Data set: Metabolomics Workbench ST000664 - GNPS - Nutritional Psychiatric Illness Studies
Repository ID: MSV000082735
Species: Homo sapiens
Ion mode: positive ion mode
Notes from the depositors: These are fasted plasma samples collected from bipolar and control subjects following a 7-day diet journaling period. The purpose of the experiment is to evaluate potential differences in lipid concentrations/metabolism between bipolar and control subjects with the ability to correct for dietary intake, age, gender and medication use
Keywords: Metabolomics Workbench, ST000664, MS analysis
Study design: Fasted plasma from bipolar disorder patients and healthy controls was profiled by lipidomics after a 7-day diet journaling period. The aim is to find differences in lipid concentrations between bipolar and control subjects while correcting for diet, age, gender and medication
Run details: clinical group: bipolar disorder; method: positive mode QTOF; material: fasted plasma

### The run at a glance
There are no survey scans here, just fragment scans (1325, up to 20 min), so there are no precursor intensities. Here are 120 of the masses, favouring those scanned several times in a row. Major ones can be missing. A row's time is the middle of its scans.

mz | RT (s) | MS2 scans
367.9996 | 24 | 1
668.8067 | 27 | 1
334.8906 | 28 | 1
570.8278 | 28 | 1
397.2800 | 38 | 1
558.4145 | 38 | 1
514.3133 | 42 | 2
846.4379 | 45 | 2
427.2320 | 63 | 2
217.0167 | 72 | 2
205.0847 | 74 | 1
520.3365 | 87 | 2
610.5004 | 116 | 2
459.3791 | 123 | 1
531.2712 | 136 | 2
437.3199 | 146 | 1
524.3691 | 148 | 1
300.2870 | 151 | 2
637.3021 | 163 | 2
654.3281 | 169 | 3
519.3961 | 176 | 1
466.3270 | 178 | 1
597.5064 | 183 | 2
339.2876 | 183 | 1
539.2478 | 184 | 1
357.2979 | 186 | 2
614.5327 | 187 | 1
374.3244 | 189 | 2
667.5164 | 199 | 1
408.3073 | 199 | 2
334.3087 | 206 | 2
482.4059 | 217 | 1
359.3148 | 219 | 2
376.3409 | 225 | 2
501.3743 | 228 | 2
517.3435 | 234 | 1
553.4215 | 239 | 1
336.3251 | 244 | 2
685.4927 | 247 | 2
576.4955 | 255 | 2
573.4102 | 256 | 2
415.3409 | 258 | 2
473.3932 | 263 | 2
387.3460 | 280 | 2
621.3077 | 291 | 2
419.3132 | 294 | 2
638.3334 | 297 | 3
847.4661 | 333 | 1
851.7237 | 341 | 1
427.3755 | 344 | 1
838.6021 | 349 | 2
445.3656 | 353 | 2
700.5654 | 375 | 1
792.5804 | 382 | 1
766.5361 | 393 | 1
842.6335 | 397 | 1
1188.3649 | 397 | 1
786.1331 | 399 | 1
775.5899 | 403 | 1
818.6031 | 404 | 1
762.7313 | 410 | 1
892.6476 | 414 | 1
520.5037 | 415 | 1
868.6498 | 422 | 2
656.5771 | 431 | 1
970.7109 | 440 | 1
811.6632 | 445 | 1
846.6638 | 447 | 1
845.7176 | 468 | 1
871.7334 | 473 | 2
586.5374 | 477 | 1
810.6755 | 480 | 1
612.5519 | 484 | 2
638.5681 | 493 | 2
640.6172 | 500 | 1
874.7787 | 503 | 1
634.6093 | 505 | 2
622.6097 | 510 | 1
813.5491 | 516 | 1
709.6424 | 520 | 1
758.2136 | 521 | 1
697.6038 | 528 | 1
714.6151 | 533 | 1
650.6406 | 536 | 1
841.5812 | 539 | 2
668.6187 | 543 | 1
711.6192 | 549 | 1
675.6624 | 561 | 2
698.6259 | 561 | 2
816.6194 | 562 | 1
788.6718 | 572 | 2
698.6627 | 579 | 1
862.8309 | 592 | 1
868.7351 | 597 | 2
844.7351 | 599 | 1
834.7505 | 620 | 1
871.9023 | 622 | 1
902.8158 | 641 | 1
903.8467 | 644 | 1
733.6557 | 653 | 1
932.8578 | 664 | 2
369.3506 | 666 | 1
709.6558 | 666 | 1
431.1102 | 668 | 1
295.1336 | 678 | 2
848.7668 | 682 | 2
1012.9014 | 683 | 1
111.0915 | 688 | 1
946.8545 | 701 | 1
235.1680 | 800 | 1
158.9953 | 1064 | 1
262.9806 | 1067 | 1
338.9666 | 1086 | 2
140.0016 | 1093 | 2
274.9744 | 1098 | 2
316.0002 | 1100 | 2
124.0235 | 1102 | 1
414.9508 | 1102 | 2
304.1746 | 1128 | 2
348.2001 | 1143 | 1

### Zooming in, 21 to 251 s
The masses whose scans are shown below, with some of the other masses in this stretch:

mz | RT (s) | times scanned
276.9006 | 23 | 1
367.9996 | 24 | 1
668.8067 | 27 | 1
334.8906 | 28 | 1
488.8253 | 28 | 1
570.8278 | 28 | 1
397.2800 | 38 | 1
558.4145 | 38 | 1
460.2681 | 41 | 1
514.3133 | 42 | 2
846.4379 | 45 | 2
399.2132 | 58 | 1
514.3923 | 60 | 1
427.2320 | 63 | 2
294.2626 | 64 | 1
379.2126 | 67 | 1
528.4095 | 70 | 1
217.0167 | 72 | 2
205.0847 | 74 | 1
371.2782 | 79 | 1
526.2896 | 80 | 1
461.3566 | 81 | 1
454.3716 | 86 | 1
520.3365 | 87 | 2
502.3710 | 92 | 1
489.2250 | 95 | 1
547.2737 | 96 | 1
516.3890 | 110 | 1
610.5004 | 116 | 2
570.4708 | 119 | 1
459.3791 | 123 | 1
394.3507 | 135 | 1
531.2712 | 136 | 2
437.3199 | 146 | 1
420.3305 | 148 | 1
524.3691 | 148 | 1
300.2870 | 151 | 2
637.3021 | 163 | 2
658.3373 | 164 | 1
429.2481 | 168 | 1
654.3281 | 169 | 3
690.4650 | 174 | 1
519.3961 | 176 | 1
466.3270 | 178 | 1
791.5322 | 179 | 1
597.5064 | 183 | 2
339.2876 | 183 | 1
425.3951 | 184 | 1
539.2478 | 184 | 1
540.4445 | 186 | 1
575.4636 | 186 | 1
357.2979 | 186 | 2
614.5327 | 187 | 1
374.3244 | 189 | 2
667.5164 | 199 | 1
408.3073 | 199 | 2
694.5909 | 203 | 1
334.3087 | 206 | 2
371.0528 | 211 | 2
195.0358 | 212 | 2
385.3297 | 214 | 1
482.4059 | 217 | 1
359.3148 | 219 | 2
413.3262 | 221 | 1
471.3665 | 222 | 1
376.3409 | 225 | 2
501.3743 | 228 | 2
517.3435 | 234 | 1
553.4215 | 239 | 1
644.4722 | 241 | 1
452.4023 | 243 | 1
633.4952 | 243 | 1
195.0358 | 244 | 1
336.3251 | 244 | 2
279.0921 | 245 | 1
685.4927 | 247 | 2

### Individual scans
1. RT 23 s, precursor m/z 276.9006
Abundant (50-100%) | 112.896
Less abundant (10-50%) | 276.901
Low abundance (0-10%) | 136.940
Probably not a sample metabolite as such: salt cluster ion, C4H6O4ClNa2K2+. Confidence 0.95.

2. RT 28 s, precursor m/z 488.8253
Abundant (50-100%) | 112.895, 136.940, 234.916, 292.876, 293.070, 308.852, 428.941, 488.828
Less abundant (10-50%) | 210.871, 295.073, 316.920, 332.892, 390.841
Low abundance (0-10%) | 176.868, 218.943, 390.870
Reads as inorganic or metal-containing ion. Confidence 0.80.

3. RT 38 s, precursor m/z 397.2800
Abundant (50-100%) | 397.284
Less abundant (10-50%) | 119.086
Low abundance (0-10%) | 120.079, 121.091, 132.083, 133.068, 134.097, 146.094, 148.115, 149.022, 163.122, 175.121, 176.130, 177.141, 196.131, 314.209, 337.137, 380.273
Low-mass fragments fit 134.097 C9H12N+, 119.086 C9H11+.

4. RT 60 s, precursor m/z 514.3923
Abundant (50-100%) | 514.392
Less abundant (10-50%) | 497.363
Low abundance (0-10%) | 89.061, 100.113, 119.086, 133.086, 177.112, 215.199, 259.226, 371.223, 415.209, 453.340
Low-mass fragments fit 100.113 C6H14N+, 89.061 C4H9O2+.

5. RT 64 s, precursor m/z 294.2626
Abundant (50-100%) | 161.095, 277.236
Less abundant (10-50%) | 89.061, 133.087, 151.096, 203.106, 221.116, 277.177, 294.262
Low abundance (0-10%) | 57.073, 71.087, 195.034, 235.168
Losses from the precursor: NH3 to 277.236. Low-mass fragments fit 89.061 C4H9O2+.

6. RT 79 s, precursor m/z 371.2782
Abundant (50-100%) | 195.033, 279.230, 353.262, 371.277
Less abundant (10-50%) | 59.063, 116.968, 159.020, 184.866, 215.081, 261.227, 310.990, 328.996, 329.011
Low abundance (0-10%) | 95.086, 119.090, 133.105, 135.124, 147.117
Low-mass fragments fit 147.117 C11H15+, 95.086 C7H11+.

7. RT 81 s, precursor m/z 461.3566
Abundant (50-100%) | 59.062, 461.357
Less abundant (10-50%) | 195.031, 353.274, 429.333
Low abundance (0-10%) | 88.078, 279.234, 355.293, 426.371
Tentative composition C24H49N2O6+. This ion alone may not settle the call.

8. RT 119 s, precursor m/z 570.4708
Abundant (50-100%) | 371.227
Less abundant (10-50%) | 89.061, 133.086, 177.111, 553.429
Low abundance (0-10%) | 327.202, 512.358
Tentative composition C33H64NO6+. The call may need more than this one scan.

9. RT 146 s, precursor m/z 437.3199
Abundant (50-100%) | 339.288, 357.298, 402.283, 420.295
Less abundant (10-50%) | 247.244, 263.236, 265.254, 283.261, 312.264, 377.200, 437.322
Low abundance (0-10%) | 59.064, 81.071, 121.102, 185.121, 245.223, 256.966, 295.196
Candidate ion formulas, none certain: C21H45N2O7+ 0.24. Losses from the precursor: NH3 to 420.295, H2O + NH3 to 402.283. Low-mass fragments fit 121.102 C9H13+.

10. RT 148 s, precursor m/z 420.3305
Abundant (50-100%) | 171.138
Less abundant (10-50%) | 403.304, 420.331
Likely formula C22H42O6 ([M+NH4]+, ion C22H46NO6+). Confidence 0.85.

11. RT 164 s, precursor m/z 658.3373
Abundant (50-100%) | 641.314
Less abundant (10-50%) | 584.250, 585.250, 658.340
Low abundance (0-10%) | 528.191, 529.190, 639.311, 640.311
Losses from the precursor: NH3 to 641.314.

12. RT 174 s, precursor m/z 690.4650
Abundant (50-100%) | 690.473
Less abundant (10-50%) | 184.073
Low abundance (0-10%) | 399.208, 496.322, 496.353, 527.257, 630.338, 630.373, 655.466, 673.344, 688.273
Tentative composition C36H69NO9P+. Confidence 0.61.

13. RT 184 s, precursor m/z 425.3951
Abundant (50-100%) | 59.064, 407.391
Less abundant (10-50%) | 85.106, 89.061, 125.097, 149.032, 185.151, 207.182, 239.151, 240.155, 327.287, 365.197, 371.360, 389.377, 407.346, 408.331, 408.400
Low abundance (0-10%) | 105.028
Losses from the precursor: 2 H2O to 389.377. Low-mass fragments fit 125.097 C8H13O+.

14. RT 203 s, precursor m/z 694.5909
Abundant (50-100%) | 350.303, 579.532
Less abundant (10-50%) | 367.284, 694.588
Candidate ion formulas, none certain: C42H80NO6+ 0.14.

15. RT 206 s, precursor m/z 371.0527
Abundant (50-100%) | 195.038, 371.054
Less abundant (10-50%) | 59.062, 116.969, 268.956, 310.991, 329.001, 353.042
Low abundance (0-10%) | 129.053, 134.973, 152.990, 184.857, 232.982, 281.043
Reads as metal adduct ion. Confidence 0.78.

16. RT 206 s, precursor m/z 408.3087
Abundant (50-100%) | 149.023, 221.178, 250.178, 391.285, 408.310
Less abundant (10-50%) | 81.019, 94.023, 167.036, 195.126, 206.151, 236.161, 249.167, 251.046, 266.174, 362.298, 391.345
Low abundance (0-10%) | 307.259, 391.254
Composition C24H42NO4+; not identified further. Confidence 0.99. Likely class: Benzene and substituted derivatives.

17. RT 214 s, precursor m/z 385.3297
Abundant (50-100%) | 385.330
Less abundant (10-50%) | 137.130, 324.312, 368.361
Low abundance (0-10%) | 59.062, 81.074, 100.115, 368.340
Composition C23H45O4+; not identified further. This ion alone may not settle the call.

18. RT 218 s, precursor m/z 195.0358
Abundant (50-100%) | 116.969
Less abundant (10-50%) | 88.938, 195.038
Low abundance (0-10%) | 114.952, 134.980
Reads as inorganic or metal-containing ion. Confidence 0.80.

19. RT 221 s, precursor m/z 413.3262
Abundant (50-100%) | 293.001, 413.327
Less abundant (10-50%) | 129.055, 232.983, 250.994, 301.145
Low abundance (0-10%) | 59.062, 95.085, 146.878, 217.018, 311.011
Low-mass fragments fit 129.055 C6H9O3+, 95.085 C7H11+.

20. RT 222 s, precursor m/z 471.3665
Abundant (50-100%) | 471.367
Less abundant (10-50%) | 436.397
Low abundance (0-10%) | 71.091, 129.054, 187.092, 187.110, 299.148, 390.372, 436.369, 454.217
Tentative composition C27H51O6+.

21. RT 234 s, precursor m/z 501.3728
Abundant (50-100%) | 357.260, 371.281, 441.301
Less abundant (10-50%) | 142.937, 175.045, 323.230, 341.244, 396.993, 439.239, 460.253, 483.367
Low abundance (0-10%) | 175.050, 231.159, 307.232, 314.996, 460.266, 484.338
Tentative composition C26H54NaO7+. This ion alone may not settle the call.

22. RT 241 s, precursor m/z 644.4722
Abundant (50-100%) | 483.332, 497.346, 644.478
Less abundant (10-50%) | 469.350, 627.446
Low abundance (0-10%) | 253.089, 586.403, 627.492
Candidate ion formulas, none certain: C35H66NO9+ 0.69. Top candidate: [M+NH4]+ of C35H62O9.

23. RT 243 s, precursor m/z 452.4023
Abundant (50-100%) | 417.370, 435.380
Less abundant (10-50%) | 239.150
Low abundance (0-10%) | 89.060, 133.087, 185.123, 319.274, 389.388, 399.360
Losses from the precursor: NH3 to 435.380, H2O + NH3 to 417.370.

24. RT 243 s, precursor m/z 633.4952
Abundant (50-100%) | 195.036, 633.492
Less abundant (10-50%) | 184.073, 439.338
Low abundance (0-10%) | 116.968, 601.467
Tentatively the lipid SM 29:1;O2 (C34H69N2O6P, [M+H]+). This scan alone may not settle the call. Confidence 0.64.

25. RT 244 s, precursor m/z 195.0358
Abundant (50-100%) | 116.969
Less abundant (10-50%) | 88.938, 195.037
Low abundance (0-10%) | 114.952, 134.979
Reads as inorganic or metal-containing ion. Confidence 0.80.

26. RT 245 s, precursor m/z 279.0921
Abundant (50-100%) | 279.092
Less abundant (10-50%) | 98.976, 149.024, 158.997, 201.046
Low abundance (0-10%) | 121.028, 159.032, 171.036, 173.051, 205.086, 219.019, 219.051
[M+H]+ of C18H15OP: Triphenylphosphine oxide, O=P(c1ccccc1)(c1ccccc1)c1ccccc1, or an isomer much like it.

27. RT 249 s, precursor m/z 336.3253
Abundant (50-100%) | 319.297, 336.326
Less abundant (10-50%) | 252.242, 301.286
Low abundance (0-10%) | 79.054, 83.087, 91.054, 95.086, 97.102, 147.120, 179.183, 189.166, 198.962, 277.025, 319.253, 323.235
Composition C22H42NO+; not identified further. This scan alone may not settle the call.

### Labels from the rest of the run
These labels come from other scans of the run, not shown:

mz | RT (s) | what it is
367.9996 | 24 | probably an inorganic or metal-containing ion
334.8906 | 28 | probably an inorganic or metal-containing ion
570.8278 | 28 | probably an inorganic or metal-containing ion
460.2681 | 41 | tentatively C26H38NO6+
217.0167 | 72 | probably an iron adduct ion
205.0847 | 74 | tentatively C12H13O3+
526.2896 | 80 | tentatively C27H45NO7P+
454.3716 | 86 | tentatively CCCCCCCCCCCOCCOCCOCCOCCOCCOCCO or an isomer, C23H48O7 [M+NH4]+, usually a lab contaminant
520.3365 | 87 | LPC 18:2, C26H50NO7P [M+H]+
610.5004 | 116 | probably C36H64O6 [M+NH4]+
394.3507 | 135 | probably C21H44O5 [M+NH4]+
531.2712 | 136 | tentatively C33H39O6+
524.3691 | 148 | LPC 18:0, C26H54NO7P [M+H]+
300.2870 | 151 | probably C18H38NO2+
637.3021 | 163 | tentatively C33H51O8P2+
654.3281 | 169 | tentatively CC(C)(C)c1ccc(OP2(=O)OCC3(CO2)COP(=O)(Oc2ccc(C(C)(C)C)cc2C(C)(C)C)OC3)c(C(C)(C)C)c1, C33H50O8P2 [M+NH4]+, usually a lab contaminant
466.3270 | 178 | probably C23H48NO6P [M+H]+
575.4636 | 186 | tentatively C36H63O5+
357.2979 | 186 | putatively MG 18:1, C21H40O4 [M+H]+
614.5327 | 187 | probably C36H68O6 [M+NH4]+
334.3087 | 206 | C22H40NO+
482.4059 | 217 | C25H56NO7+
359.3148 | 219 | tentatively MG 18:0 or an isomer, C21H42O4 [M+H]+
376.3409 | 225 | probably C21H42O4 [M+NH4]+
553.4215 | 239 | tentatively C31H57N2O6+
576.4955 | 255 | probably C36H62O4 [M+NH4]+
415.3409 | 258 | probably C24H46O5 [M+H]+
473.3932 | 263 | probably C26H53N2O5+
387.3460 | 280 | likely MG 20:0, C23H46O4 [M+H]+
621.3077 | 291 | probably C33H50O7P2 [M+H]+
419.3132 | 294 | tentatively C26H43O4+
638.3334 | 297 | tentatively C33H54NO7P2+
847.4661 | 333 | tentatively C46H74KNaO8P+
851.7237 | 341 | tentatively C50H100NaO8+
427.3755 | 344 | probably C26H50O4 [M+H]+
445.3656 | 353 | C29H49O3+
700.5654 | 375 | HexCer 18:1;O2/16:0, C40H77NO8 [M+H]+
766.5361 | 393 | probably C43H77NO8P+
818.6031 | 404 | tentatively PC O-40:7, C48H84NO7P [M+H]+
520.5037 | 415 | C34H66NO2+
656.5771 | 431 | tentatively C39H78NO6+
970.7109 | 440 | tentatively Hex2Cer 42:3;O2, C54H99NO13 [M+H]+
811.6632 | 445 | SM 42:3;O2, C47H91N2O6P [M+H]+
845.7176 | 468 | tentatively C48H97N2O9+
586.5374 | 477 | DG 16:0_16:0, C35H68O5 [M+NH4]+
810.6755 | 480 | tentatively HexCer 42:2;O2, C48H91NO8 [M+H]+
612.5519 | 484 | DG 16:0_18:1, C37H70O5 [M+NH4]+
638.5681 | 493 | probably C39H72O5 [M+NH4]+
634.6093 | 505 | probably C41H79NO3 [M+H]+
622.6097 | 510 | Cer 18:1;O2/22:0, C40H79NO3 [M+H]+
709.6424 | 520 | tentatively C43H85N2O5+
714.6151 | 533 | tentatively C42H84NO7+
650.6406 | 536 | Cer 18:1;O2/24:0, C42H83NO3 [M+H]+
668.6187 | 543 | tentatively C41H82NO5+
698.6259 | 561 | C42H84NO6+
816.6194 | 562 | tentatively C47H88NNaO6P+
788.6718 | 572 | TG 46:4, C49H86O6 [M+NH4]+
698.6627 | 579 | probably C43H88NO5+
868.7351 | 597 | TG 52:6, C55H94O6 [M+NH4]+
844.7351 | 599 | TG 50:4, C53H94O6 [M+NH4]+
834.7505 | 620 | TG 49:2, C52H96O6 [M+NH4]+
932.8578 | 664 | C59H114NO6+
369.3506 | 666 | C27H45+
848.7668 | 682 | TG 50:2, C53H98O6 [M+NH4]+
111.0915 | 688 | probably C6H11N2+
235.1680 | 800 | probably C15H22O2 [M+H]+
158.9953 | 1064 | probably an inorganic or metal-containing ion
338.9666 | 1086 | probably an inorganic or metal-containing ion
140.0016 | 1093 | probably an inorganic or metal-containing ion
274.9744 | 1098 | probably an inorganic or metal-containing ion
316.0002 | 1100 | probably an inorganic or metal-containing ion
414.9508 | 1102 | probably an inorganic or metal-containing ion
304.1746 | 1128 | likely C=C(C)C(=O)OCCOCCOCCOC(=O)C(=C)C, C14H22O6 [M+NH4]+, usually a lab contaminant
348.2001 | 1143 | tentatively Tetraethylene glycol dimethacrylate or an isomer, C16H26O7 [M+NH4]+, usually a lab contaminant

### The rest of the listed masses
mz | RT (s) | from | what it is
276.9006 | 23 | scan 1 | probably a salt cluster ion
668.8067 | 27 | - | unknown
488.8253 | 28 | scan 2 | probably an inorganic or metal-containing ion
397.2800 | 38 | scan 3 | unknown
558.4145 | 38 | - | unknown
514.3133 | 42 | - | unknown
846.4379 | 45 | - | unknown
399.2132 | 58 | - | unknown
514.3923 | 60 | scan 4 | unknown
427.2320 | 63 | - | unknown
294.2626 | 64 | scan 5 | unknown
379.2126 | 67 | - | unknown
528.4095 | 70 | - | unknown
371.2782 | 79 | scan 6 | unknown
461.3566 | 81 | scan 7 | tentatively C24H49N2O6+
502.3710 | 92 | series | likely an ethoxylated polymer, in a series 44.026 Da apart in neutral mass
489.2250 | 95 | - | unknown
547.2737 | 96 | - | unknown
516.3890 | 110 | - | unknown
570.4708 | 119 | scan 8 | tentatively C33H64NO6+
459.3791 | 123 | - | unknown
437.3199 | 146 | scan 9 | unknown
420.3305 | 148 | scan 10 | probably C22H42O6 [M+NH4]+
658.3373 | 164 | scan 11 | unknown
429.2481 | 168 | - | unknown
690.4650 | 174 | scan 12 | tentatively C36H69NO9P+
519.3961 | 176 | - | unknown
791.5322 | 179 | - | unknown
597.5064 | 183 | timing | probably [M+H]+ of the molecule that gives 614.5327 (C36H68O6)
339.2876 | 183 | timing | probably [M+H-H2O]+ of the molecule that gives 357.2979 (putatively MG 18:1)
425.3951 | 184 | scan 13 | unknown
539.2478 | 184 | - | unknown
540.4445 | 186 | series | likely an ethoxylated polymer, in a series 44.026 Da apart in neutral mass
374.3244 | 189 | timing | probably [M+NH4]+ of the molecule that gives 357.2979 (putatively MG 18:1)
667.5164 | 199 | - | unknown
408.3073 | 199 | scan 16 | C24H42NO4+
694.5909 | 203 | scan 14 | unknown
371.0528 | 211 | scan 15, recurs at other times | probably a metal adduct ion (perhaps background, or a peak's tail)
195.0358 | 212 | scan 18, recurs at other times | probably an inorganic or metal-containing ion (perhaps background, or a peak's tail)
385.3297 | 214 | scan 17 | probably C23H45O4+
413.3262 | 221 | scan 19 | unknown
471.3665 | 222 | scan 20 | tentatively C27H51O6+
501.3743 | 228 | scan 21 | tentatively C26H54NaO7+
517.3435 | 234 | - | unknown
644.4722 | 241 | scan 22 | unknown
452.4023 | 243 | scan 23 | unknown
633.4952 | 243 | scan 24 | tentatively SM 29:1;O2, C34H69N2O6P [M+H]+
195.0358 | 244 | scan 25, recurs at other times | probably an inorganic or metal-containing ion (perhaps background, or a peak's tail)
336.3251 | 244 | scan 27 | probably C22H42NO+
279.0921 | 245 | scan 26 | likely Triphenylphosphine oxide or an isomer, C18H15OP [M+H]+, usually a lab contaminant
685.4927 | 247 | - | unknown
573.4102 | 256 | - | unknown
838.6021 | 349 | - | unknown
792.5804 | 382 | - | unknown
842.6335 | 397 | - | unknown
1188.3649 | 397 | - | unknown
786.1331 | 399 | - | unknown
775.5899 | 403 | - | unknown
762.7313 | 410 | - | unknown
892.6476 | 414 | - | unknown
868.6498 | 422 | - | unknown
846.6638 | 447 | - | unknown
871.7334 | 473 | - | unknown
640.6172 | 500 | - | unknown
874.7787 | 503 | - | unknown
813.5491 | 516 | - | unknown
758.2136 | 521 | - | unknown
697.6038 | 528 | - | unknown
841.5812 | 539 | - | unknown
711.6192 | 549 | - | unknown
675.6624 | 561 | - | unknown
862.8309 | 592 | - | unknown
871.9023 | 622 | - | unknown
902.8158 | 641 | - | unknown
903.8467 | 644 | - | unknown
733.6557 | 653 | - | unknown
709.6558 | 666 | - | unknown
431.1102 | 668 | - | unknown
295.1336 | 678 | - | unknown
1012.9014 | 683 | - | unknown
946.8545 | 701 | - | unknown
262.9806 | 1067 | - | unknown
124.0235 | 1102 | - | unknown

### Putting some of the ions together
- At 186 s, 3 masses probably come from one molecule, putatively MG 18:1 (C21H40O4): 357.2979 [M+H]+, 374.3244 [M+NH4]+ and 339.2876 [M+H-H2O]+.
- At 187 s, 2 masses probably come from one molecule, C36H68O6: 614.5327 [M+NH4]+ and 597.5064 [M+H]+.